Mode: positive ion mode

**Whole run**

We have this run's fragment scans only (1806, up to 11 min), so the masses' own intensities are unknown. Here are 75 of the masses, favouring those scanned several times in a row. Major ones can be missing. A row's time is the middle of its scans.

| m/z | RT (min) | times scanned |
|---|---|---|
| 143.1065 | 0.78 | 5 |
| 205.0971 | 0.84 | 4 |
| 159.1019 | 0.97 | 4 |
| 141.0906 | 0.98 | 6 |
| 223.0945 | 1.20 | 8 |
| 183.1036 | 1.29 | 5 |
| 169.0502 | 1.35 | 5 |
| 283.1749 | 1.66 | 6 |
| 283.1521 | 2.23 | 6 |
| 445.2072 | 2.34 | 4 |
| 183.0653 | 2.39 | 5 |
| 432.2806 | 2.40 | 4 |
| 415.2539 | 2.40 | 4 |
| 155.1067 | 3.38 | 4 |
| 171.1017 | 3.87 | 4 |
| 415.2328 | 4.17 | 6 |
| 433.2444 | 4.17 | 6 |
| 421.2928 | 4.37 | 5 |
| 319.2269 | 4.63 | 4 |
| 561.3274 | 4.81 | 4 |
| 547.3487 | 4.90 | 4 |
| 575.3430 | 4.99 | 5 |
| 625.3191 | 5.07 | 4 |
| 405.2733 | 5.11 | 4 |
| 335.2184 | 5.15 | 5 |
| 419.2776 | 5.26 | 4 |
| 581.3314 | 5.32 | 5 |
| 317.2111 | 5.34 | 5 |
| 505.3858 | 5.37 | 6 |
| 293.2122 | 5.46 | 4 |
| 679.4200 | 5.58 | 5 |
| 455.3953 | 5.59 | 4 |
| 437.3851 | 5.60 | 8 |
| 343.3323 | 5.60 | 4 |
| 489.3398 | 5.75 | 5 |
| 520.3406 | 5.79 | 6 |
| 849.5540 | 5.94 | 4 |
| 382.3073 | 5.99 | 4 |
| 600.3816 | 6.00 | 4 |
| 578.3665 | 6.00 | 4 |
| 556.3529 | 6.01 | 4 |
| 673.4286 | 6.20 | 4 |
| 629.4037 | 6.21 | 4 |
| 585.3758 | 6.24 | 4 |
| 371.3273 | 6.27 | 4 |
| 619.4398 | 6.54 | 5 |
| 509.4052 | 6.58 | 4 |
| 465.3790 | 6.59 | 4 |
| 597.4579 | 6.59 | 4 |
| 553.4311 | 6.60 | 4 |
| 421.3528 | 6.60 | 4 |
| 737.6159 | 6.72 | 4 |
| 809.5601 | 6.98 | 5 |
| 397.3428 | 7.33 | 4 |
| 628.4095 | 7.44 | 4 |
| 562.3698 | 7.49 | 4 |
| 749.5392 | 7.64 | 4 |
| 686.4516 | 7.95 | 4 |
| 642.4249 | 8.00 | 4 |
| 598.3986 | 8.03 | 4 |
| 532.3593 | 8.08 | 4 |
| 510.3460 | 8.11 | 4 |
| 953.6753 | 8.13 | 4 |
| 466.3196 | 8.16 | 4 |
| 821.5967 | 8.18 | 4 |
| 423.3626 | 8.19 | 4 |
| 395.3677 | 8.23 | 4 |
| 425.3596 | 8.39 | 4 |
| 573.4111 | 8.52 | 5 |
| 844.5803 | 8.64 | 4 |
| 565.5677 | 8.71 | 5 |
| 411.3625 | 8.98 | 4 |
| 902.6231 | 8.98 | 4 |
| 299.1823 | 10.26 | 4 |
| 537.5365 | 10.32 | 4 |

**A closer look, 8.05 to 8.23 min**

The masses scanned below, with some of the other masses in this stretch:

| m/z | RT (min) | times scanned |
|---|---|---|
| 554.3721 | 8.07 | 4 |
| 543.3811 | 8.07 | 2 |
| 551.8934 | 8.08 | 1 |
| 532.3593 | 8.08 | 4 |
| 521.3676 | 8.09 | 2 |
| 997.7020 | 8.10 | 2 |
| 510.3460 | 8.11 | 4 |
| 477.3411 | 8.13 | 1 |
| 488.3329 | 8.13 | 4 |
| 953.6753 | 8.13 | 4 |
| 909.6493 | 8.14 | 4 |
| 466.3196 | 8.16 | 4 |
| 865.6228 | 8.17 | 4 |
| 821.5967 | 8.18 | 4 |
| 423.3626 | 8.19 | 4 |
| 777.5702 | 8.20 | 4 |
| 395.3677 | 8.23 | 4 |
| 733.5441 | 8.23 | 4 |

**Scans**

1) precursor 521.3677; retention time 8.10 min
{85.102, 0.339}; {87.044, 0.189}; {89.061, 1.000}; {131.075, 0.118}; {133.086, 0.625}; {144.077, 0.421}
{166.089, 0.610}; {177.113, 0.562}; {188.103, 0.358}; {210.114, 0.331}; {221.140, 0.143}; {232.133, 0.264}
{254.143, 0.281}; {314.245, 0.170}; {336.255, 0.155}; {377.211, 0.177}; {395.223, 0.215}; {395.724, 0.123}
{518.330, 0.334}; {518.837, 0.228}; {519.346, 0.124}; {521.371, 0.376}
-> Small ions: 87.044 C4H7O2+, 85.102 C6H13+.

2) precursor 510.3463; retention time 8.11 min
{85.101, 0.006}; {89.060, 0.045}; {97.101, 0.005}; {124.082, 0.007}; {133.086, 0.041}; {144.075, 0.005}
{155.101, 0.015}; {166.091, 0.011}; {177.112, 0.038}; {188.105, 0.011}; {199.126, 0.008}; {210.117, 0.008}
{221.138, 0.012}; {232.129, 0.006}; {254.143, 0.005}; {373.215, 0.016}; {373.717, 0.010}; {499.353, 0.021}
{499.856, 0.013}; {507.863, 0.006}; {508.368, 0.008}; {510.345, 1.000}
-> Best ion formula, uncertain: C25H54NO5P2+. This scan alone may not settle the call.

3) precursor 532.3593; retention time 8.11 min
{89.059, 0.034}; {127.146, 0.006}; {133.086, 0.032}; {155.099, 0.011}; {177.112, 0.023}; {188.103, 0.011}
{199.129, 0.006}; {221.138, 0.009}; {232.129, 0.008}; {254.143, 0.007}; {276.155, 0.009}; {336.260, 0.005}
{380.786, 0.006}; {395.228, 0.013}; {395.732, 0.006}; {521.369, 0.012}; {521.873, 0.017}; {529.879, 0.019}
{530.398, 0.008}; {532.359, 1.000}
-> Small ions: 89.059 C4H9O2+. Formula candidates: C26H50N3O8+ 0.10.

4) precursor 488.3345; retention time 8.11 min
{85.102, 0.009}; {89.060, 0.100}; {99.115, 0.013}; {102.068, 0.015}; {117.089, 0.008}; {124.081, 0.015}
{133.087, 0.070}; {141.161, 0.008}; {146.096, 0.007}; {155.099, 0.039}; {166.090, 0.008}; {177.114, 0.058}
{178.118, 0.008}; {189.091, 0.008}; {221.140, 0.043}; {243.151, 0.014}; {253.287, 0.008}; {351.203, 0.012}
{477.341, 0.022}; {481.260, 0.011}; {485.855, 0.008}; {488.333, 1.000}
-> Small ions: 146.096 C10H12N+, 89.060 C4H9O2+, 85.102 C6H13+.

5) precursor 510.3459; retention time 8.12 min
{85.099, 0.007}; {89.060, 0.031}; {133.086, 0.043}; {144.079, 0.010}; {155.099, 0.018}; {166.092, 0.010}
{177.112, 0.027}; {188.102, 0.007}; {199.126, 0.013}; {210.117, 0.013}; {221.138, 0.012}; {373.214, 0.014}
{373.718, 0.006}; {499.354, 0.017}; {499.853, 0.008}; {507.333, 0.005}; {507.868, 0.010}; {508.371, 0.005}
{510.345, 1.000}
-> Best ion formula, uncertain: C25H54NO5P2+. This scan alone may not settle the call.

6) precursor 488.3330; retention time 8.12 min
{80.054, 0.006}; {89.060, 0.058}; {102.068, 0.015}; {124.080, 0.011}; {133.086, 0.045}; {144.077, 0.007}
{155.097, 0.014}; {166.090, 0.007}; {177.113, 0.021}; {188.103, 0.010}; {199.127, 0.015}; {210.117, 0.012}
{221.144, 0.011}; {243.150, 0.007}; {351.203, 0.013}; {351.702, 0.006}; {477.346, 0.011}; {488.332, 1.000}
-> Small ions: 89.060 C4H9O2+.

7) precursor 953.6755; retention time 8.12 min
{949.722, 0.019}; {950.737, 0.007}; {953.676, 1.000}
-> Best ion formula, uncertain: C48H98NaO16+. Another ion of the same compound would help confirm this.

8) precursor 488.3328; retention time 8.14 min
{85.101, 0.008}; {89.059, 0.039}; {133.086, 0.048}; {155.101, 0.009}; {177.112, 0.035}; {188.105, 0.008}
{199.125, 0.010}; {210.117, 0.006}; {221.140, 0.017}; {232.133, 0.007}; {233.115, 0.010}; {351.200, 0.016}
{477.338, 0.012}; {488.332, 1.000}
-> Small ions: 89.059 C4H9O2+, 85.101 C6H13+.

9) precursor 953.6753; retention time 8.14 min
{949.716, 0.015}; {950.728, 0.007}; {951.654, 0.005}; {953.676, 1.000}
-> The ion is C48H98NaO16+. Another ion of the same compound would help confirm this.

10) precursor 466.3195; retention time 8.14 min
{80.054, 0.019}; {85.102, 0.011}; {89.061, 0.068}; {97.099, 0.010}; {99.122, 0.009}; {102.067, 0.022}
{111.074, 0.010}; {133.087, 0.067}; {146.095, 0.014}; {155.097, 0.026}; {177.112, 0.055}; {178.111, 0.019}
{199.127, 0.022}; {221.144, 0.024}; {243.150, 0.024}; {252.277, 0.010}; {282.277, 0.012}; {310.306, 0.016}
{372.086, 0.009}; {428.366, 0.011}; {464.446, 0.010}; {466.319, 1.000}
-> Small ions: 85.102 C6H13+.

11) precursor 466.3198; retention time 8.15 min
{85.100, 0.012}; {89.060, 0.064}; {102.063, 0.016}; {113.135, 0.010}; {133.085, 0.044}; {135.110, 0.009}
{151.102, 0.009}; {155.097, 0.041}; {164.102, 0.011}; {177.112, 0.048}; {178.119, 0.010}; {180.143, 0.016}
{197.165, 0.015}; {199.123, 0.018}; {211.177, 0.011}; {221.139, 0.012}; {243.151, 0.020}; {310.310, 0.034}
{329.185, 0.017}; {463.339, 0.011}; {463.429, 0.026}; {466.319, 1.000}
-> Small ions: 89.060 C4H9O2+, 85.100 C6H13+.

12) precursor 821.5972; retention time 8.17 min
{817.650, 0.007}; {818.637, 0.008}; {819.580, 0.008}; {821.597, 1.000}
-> Best ion formula, uncertain: C42H86NaO13+. Another ion of the same compound would help confirm this.

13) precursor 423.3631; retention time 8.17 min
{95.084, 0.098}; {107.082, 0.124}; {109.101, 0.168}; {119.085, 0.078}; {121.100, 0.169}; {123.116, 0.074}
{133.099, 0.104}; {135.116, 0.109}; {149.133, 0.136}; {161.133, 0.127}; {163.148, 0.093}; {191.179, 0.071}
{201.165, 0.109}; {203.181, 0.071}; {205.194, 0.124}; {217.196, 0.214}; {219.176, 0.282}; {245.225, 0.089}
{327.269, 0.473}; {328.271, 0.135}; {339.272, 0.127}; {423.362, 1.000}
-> Peaks explained: 327.269 C23H35O+, 205.194 C15H25+, 161.133 C12H17+, 149.133 C11H17+, 121.100 C9H13+, 109.101 C8H13+. Ion C30H47O+, likely [M+H]+ of C30H46O; structure open. Confidence 0.84.

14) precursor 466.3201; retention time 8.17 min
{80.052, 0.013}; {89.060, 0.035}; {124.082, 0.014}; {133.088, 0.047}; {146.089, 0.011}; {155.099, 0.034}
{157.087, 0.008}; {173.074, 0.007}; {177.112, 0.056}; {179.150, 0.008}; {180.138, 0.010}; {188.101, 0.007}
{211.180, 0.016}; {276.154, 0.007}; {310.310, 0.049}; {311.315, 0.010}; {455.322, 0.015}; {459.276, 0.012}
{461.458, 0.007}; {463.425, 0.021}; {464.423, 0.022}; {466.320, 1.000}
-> Small ions: 89.060 C4H9O2+.

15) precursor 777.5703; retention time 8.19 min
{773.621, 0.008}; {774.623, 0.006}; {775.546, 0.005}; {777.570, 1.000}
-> Best ion formula, uncertain: C40H82NaO12+. Another ion of the same compound would help confirm this.

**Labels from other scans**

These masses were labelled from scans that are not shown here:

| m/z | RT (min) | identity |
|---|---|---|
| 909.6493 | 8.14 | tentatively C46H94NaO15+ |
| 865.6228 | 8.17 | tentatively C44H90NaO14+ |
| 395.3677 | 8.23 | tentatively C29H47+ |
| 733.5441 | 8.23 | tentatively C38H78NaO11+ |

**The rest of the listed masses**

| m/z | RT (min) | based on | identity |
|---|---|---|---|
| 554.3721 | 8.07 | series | probably an ethoxylated polymer, in a series 44.026 Da apart in neutral mass |
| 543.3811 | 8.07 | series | probably an ethoxylated polymer, in a series 44.026 Da apart in neutral mass |
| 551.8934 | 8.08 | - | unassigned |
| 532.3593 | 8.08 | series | probably an ethoxylated polymer, in a series 44.026 Da apart in neutral mass |
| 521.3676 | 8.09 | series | probably an ethoxylated polymer, in a series 44.026 Da apart in neutral mass |
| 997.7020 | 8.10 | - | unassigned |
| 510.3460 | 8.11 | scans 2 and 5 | tentatively C25H54NO5P2+, in a PEG-type series, so probably a contaminant |
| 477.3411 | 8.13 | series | probably an ethoxylated polymer, in a series 44.026 Da apart in neutral mass |
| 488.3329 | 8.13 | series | probably an ethoxylated polymer, in a series 44.026 Da apart in neutral mass |
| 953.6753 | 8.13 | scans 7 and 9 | tentatively C48H98NaO16+ |
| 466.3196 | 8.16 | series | probably an ethoxylated polymer, in a series 44.026 Da apart in neutral mass |
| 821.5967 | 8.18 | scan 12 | tentatively C42H86NaO13+ |
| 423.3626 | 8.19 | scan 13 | probably C30H46O [M+H]+ |
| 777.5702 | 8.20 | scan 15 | tentatively C40H82NaO12+ |